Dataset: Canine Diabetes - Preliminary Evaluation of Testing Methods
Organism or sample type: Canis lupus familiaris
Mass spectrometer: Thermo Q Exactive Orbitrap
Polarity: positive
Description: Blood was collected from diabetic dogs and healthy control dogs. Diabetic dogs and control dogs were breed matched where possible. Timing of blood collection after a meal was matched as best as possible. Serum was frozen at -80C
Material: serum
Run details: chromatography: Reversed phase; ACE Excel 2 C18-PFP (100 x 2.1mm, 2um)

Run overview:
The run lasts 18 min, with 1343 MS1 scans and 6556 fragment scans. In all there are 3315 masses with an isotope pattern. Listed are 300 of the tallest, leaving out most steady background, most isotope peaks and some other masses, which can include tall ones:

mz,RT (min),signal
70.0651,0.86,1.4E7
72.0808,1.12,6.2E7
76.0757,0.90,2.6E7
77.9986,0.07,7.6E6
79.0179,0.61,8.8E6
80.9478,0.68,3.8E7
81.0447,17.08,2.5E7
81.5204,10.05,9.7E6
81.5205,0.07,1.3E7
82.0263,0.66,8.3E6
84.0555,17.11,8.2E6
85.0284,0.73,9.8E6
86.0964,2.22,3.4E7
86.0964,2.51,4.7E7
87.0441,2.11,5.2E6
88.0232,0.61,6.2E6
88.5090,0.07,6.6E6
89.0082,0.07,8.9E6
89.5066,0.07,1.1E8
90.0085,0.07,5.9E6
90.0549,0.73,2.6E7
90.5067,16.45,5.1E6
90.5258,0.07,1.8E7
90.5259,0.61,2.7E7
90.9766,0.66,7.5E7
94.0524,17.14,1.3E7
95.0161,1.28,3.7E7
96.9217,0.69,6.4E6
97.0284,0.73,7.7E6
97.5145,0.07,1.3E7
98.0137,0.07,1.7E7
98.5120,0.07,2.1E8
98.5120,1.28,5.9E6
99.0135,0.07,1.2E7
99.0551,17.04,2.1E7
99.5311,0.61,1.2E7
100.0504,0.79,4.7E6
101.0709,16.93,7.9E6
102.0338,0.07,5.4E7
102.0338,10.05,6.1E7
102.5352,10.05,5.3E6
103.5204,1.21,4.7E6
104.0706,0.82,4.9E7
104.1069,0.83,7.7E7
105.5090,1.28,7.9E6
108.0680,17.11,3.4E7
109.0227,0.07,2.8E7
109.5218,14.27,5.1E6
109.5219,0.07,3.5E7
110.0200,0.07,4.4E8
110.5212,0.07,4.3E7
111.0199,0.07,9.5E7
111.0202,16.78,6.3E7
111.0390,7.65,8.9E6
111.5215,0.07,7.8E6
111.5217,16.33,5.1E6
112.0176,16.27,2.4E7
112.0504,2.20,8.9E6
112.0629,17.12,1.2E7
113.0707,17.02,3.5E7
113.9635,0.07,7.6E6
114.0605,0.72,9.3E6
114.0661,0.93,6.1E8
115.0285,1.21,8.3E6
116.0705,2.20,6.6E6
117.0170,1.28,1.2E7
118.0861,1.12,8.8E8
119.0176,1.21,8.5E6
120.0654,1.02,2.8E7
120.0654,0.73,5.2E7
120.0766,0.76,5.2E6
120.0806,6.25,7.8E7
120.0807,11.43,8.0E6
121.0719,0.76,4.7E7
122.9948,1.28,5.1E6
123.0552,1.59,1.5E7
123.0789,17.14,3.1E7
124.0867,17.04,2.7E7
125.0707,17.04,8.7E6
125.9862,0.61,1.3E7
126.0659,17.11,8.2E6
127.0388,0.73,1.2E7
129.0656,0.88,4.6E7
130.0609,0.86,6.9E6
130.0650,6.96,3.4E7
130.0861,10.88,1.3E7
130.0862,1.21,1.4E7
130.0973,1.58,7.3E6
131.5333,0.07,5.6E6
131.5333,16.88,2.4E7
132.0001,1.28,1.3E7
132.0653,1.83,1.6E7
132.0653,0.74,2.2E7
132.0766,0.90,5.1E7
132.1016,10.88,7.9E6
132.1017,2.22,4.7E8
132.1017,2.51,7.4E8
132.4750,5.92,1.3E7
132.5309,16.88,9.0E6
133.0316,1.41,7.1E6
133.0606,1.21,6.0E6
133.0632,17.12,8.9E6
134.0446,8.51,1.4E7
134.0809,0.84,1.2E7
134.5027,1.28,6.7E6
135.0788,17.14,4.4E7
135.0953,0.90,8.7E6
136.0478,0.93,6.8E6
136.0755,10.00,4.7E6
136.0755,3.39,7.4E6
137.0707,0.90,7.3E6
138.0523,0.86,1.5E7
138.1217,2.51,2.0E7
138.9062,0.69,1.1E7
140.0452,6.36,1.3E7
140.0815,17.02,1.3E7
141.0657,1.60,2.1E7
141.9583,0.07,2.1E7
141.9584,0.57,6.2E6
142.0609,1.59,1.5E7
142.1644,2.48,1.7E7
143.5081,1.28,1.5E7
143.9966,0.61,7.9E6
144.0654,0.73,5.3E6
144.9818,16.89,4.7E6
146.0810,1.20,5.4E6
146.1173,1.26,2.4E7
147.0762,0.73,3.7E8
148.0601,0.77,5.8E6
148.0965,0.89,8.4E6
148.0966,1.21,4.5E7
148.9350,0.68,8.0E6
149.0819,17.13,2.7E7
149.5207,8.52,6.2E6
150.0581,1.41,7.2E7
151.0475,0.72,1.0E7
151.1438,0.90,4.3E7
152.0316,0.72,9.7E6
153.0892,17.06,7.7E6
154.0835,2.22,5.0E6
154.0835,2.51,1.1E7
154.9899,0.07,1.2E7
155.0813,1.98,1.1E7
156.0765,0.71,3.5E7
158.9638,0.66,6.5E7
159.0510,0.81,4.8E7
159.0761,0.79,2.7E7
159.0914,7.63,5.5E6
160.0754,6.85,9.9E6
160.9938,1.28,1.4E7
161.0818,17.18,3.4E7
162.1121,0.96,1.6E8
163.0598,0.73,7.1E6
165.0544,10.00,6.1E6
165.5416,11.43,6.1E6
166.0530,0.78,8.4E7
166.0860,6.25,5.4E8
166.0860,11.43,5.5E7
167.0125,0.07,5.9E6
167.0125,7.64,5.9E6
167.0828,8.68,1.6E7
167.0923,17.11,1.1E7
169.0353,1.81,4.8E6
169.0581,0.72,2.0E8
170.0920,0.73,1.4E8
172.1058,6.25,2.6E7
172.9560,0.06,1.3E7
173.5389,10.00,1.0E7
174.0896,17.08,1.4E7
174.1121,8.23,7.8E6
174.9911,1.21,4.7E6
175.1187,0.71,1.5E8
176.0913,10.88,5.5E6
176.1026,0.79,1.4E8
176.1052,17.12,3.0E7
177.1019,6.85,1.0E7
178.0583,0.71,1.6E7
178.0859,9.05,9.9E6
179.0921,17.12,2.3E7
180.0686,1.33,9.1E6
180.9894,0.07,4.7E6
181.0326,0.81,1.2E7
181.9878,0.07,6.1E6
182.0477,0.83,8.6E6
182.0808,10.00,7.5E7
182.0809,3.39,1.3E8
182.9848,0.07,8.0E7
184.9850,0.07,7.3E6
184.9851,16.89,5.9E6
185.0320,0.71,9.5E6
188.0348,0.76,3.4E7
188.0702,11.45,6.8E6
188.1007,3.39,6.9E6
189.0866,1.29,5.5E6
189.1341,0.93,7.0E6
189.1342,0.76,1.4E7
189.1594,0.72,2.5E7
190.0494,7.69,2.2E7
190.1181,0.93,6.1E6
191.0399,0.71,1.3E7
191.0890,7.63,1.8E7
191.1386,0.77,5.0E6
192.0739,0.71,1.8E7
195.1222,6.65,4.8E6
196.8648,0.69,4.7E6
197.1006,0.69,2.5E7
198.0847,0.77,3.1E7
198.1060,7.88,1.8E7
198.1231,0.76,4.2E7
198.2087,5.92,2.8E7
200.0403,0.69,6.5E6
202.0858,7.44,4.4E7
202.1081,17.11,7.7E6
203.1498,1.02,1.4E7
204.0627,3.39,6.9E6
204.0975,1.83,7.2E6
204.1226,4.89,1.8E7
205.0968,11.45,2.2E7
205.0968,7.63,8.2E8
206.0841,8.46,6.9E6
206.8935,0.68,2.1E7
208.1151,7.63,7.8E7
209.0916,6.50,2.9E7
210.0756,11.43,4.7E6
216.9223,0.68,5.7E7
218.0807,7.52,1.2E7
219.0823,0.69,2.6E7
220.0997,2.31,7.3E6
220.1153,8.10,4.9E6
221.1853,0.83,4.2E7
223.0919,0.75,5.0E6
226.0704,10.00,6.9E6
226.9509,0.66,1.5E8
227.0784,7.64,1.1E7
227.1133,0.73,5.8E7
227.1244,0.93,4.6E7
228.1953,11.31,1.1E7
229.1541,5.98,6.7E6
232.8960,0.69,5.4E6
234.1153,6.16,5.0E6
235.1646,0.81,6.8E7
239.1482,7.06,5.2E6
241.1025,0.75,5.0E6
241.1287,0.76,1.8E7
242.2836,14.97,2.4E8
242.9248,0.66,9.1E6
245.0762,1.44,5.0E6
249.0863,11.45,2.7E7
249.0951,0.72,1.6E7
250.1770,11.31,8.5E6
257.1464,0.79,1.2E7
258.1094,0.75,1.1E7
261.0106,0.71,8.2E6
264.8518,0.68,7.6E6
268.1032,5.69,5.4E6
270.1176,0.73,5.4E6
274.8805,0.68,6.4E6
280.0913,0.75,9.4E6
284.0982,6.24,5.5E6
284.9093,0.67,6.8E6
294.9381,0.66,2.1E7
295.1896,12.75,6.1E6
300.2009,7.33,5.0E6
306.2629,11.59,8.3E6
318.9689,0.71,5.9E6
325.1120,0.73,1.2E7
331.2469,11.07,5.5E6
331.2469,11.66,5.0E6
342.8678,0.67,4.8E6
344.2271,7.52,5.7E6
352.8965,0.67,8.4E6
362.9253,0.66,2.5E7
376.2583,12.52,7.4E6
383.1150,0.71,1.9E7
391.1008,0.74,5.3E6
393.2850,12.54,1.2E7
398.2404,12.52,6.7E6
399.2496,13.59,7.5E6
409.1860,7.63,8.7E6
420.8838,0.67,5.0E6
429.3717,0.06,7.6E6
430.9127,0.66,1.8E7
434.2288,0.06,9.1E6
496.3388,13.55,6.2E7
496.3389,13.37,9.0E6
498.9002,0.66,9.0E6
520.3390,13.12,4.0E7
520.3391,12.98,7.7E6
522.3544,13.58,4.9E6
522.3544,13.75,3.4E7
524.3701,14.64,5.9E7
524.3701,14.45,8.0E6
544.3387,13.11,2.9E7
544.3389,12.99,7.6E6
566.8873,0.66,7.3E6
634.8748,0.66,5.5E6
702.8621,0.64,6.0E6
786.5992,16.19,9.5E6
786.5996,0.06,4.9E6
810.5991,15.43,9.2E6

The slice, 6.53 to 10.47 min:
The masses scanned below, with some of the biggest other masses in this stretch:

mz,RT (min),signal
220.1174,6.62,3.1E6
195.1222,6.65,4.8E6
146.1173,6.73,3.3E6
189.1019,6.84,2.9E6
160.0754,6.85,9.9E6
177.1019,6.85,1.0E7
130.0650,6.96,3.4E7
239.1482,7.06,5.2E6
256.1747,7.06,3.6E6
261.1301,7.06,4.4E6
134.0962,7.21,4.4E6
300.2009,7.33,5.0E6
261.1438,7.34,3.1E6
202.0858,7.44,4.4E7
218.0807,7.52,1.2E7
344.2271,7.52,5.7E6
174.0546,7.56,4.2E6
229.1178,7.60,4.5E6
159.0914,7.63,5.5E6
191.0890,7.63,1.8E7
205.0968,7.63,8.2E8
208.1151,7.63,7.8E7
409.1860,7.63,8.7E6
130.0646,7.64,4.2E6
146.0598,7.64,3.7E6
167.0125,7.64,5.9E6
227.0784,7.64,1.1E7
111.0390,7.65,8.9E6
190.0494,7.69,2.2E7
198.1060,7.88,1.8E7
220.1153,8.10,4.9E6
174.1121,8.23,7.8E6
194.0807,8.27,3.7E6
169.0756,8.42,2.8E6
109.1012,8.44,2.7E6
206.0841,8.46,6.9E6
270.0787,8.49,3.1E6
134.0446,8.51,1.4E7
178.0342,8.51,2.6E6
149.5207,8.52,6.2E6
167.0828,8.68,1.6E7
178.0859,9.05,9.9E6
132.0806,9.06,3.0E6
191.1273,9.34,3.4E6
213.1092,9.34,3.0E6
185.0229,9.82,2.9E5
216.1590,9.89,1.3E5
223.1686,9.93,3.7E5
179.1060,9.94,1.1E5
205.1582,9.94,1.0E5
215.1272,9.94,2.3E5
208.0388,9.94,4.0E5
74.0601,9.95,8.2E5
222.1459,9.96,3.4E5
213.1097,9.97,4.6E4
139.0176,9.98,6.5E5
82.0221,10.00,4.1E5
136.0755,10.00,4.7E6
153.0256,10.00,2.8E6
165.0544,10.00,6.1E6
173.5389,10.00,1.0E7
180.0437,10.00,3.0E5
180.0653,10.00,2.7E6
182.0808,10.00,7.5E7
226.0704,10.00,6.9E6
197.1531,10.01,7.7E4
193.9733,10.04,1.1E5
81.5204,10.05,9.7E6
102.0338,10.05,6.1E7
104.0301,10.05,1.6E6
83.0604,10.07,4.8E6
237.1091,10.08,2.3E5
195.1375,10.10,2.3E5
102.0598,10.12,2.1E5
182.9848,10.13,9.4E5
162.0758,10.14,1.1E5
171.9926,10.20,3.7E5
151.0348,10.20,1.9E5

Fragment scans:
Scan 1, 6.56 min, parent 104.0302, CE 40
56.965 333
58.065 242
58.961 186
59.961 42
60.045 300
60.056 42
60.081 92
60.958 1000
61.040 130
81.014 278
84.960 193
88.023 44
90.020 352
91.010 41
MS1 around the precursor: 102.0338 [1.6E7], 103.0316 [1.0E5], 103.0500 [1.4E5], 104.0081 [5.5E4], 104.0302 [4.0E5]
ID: Unassigned.

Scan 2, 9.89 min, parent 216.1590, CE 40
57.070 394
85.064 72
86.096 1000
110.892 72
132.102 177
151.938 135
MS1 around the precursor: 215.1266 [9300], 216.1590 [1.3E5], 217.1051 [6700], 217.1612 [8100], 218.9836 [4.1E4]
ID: Ion C11H22NO3+, likely [M+H]+ of C11H21NO3; structure open. (p = 0.93). Class: Carboxylic acids and derivatives.
Possible structures for C11H21NO3 [M+H]+ (probability): 0.05 4-methyl-2-(3-methylbutanoylamino)pentanoic acid, CC(C)CC(=O)NC(CC(C)C)C(=O)O (in silico); 0.05 4-methyl-2-(2-methylbutanoylamino)pentanoic acid, CCC(C)C(=O)NC(CC(C)C)C(=O)O; 0.90 not listed

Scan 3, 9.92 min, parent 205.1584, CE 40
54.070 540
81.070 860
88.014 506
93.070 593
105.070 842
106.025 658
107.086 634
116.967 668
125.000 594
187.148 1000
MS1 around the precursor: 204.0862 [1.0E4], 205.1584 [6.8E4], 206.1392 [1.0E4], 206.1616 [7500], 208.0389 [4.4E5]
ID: The ion is C14H21O+. (p = 0.96)

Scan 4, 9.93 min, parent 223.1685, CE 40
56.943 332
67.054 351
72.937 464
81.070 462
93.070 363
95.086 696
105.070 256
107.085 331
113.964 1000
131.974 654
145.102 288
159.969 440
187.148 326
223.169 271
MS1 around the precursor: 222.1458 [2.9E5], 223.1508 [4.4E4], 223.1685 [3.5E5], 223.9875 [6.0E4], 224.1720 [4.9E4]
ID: Mass differences fit 2 H2O to 187.148. Assigned ions: 95.086 C7H11+, 93.070 C7H9+, 81.070 C6H9+. Ion C14H23O2+, likely [M+H]+ of C14H22O2; structure open. (p = 0.78).
Possible structures for C14H22O2 [M+H]+ (probability): 0.10 1-[2-(1-hydroxycyclohexyl)ethynyl]cyclohexan-1-ol, OC1(C#CC2(O)CCCCC2)CCCCC1; 0.03 2-[2-(2-oxocyclohexyl)ethyl]cyclohexan-1-one, O=C1CCCCC1CCC1CCCCC1=O; 0.87 not listed

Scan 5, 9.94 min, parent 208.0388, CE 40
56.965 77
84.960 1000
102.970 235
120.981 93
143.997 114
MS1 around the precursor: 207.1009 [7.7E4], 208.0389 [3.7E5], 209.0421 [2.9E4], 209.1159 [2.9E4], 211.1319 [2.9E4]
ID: Reads as inorganic or metal-containing ion. (p = 0.80)

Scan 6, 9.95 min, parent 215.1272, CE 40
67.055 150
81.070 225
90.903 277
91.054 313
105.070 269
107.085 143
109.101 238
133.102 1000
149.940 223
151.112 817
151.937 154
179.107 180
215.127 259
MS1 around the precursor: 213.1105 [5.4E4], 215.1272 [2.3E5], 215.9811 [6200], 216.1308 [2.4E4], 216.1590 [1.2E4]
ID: Ion C11H19O4+, likely [M+H]+ of C11H18O4; structure open. (p = 0.94)

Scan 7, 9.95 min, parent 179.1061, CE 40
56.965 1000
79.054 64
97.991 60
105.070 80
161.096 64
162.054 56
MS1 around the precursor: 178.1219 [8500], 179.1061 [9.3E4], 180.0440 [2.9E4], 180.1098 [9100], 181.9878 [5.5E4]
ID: Ion C11H15O2+, likely [M+H]+ of C11H14O2; structure open. Much of the strong signal is not assigned to this ion.

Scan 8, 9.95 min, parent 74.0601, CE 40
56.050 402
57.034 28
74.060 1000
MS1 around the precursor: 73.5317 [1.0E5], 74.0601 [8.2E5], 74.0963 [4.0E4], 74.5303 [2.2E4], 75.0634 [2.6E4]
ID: Mass differences fit H2O to 56.050. Assigned ions: 57.034 C3H5O+, 56.050 C3H6N+. Tentatively Aminoacetone, CC(=O)CN (C3H7NO, [M+H]+). (p = 0.52).
Possible structures for C3H7NO [M+H]+ (probability): 0.52 Aminoacetone, CC(=O)CN; 0.48 not listed

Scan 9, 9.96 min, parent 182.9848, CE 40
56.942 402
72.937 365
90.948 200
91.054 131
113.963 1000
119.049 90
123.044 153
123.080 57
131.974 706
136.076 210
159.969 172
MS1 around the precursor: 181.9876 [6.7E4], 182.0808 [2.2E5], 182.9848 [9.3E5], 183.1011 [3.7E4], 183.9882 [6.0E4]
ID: Reads as inorganic or metal-containing ion. This scan alone may not settle the call. (p = 0.78)

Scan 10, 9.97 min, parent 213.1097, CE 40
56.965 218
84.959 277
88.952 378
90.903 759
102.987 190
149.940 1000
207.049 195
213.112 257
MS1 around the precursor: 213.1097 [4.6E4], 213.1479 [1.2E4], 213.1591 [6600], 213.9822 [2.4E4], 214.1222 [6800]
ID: Reads as inorganic or metal-containing ion. (p = 0.80)

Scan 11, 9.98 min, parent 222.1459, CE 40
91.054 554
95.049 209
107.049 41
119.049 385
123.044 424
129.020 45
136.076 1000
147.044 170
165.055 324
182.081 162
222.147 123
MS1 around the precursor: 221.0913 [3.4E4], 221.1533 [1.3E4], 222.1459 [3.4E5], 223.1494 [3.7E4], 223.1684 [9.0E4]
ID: Best ion formula, uncertain: C11H21NNaO2+. Another ion of the same compound would help confirm this.

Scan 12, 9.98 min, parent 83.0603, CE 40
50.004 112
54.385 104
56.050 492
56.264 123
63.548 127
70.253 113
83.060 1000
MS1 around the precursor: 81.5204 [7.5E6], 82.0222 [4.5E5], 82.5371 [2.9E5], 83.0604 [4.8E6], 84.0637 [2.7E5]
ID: Mass differences fit HCN to 56.050. Ion C4H7N2+, likely [M+H]+ of C4H6N2; structure open.

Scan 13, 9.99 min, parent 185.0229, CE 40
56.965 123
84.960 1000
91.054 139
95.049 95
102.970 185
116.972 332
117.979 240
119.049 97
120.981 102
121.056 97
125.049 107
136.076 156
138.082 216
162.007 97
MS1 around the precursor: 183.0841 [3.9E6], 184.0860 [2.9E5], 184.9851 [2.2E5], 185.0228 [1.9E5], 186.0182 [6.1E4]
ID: Reads as inorganic or metal-containing ion. This scan alone may not settle the call. (p = 0.78) The spectrum may be mixed.

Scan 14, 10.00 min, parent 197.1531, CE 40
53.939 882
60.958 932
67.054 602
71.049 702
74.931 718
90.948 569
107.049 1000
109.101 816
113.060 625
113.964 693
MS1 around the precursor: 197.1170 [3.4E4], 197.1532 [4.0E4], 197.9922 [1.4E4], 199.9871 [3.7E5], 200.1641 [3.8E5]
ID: Best ion formula, uncertain: C12H21O2+. Much of the strong signal is not assigned to this ion.

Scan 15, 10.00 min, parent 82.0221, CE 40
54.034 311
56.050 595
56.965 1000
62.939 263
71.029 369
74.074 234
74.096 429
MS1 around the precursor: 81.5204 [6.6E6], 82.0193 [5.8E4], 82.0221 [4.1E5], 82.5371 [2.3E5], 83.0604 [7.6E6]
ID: Unassigned. The spectrum may be mixed.

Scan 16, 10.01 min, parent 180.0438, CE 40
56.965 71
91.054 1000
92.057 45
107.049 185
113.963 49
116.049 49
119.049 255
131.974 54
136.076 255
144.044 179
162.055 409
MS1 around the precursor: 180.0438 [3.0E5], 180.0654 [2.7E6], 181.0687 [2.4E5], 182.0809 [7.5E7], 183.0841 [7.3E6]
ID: Unassigned. The spectrum may be mixed.

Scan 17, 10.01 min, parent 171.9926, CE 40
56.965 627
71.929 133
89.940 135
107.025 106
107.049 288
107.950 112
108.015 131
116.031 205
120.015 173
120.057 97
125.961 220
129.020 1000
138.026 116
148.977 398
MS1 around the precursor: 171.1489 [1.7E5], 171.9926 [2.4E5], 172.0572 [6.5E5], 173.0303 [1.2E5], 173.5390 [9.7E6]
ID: Reads as inorganic or metal-containing ion. This scan alone may not settle the call. (p = 0.78) The spectrum may be mixed.

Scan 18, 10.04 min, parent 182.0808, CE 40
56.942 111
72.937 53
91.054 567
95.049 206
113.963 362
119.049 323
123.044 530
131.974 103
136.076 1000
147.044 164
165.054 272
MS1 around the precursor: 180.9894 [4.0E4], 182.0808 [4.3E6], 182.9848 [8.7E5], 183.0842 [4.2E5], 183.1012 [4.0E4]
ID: [M+H]+, C9H11NO3, NC(Cc1ccc(O)cc1)C(=O)O, Tyrosine [level 2]

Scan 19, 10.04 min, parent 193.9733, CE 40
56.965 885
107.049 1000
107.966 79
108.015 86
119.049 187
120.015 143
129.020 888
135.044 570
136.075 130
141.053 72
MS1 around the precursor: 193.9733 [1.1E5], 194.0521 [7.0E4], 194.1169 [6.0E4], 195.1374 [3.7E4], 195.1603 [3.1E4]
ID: No confident match or formula. The spectrum may be mixed.

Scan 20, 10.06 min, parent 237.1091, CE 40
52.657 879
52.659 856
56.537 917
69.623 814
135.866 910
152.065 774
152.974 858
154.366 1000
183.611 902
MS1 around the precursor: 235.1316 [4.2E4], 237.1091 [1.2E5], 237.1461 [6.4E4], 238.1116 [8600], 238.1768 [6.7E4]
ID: Best ion formula, uncertain: C11H18NaO4+. Another ion of the same compound would help confirm this. Much of the strong signal is not assigned to this ion.

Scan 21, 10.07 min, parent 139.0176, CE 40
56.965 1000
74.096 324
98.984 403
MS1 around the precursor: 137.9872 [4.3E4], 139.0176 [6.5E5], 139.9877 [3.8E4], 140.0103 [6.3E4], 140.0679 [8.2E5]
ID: Reads as inorganic or metal-containing ion. (p = 0.80)

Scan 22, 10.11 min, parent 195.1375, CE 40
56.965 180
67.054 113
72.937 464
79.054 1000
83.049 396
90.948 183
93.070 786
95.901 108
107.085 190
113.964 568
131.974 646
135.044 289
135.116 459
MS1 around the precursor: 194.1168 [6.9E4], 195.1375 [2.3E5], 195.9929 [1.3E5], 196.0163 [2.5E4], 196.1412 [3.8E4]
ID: The ion is C12H19O2+. (p = 0.99).
Possible structures for C12H18O2 [M+H]+ (probability): 0.09 Myrtenyl acetate, CC(=O)OCC1=CCC2CC1C2(C)C; 0.03 (2,6-dimethyl-6-bicyclo[3.1.1]hept-2-enyl)methyl acetate, CC(=O)OCC1(C)C2CC=C(C)C1C2; 0.88 not listed

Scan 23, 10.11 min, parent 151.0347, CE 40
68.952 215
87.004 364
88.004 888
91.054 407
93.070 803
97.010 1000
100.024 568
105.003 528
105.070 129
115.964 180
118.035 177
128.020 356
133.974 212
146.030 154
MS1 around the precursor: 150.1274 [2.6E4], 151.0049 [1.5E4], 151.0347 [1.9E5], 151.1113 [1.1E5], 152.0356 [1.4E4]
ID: Probably not a sample metabolite as such: magnesium adduct ion, MgC5H7N2O2+. This scan alone may not settle the call. (p = 0.70)

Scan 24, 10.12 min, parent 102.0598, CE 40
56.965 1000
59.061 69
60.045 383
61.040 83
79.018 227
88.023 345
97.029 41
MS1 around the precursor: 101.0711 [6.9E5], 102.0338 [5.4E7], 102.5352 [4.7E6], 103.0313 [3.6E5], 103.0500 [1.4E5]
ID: No confident match or formula. The spectrum may be mixed.

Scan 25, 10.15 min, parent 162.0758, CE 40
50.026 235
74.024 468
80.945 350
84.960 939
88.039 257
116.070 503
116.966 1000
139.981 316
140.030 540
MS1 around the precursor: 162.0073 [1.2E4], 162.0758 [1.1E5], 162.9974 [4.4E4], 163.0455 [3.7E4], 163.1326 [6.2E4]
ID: Mass differences fit CH2O2 to 116.070. Fragment formulas: 116.070 C5H10NO2+, 88.039 C3H6NO2+, 74.024 C2H4NO2+. Ion C6H12NO4+, likely [M+H]+ of C6H11NO4; structure open. Much of the strong signal is not assigned to this ion.

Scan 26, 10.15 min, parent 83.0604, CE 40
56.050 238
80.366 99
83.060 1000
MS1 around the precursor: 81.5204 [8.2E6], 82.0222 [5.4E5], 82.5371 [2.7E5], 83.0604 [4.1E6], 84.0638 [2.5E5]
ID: Mass differences fit HCN to 56.050. The ion is C4H7N2+. This scan alone may not settle the call. (p = 0.98).
Possible structures for C4H6N2 [M+H]+ (probability): 0.13 Fomepizole, Cc1cn[nH]c1; 0.87 not listed

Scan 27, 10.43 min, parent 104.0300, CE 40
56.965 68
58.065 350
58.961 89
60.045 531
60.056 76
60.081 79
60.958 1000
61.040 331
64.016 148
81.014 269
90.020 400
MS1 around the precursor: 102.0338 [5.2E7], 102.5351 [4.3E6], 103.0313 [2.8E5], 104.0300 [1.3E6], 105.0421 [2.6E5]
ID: Unknown.

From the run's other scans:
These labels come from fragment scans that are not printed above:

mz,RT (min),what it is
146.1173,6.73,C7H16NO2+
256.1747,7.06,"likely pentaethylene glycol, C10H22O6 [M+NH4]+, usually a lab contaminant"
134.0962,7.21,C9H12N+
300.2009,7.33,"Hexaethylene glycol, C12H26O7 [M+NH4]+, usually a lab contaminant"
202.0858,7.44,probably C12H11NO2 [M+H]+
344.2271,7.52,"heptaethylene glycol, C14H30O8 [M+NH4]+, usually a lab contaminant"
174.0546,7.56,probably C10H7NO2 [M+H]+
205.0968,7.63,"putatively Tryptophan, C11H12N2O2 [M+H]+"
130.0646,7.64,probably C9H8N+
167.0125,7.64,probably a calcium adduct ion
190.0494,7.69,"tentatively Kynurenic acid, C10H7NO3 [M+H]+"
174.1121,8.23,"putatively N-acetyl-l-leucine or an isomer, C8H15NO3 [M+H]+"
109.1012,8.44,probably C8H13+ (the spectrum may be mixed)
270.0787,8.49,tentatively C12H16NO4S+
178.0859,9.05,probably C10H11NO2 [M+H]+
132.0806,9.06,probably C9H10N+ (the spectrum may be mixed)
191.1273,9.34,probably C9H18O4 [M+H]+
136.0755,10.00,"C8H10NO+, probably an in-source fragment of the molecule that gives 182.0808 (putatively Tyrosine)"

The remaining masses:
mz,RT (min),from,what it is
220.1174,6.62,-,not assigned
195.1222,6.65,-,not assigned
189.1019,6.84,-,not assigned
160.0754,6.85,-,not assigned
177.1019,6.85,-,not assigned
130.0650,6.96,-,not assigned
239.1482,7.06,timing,"probably [M+H]+ of the molecule that gives 256.1747 (likely pentaethylene glycol), usually a lab contaminant"
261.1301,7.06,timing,"probably [M+Na]+ of the molecule that gives 256.1747 (likely pentaethylene glycol), usually a lab contaminant"
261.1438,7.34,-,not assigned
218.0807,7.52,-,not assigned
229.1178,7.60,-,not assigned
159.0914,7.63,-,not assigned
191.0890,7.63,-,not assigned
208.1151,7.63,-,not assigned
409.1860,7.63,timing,probably [2M+H]+ of the molecule that gives 205.0968 (putatively Tryptophan)
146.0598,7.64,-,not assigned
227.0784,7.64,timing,probably [M+Na]+ of the molecule that gives 205.0968 (putatively Tryptophan)
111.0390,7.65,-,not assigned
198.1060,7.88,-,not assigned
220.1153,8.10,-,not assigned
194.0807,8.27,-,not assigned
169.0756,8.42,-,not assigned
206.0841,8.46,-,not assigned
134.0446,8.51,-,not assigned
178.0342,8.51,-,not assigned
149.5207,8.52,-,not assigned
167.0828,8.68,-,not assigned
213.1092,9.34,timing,probably [M+Na]+ of the molecule that gives 191.1273 (C9H18O4)
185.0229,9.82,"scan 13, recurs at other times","probably an inorganic or metal-containing ion (perhaps background, or a peak's tail)"
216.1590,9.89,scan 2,probably C11H21NO3 [M+H]+
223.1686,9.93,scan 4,probably C14H22O2 [M+H]+
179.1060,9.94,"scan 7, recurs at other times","probably C11H14O2 [M+H]+ (the spectrum may be mixed) (perhaps background, or a peak's tail)"
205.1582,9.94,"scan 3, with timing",probably [M+H-H2O]+ of the molecule that gives 223.1686 (C14H22O2)
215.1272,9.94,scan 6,probably C11H18O4 [M+H]+
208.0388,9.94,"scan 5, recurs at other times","probably an inorganic or metal-containing ion (perhaps background, or a peak's tail)"
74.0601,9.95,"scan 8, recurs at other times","tentatively Aminoacetone, C3H7NO [M+H]+ (perhaps background, or a peak's tail)"
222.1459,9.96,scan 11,tentatively C11H21NNaO2+
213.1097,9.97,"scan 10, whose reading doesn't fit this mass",not assigned
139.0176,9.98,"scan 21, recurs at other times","probably an inorganic or metal-containing ion (perhaps background, or a peak's tail)"
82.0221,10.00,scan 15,not assigned
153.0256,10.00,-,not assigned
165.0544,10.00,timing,probably [M+H-NH3]+ of the molecule that gives 182.0808 (putatively Tyrosine)
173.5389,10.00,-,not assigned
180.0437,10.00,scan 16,not assigned
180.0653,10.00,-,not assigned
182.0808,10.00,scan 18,"putatively Tyrosine, C9H11NO3 [M+H]+"
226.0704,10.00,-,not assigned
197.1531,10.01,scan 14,tentatively C12H21O2+ (the spectrum may be mixed)
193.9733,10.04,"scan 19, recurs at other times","not assigned (perhaps background, or a peak's tail)"
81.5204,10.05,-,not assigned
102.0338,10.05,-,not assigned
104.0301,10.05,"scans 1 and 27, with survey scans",probably an isotope peak of 102.0338
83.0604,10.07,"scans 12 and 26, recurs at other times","probably C4H6N2 [M+H]+ (perhaps background, or a peak's tail)"
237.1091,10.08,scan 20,tentatively C11H18NaO4+ (the spectrum may be mixed)
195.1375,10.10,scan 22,C12H19O2+
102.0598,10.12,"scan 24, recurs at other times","not assigned (perhaps background, or a peak's tail)"
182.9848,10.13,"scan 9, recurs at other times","probably an inorganic or metal-containing ion (perhaps background, or a peak's tail)"
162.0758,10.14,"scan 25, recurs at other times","probably C6H11NO4 [M+H]+ (the spectrum may be mixed) (perhaps background, or a peak's tail)"
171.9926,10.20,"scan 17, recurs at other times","probably an inorganic or metal-containing ion (perhaps background, or a peak's tail)"
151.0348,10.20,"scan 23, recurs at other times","probably a magnesium adduct ion (perhaps background, or a peak's tail)"

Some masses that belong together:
- At 7.06 min, 3 masses probably come from one molecule, likely pentaethylene glycol (C10H22O6), usually a lab contaminant: 256.1747 [M+NH4]+, 239.1482 [M+H]+ and 261.1301 [M+Na]+.
- At 7.63 min, 3 masses probably come from one molecule, putatively Tryptophan (C11H12N2O2): 205.0968 [M+H]+, 227.0784 [M+Na]+ and 409.1860 [2M+H]+.
- At 9.34 min, 2 masses probably come from one molecule, C9H18O4: 191.1273 [M+H]+ and 213.1092 [M+Na]+.
- At 9.93 min, 2 masses probably come from one molecule, C14H22O2: 223.1686 [M+H]+ and 205.1582 [M+H-H2O]+.
- At 10.00 min, 3 masses probably come from one molecule, putatively Tyrosine (C9H11NO3): 182.0808 [M+H]+, 165.0544 [M+H-NH3]+ and 136.0755 fragment.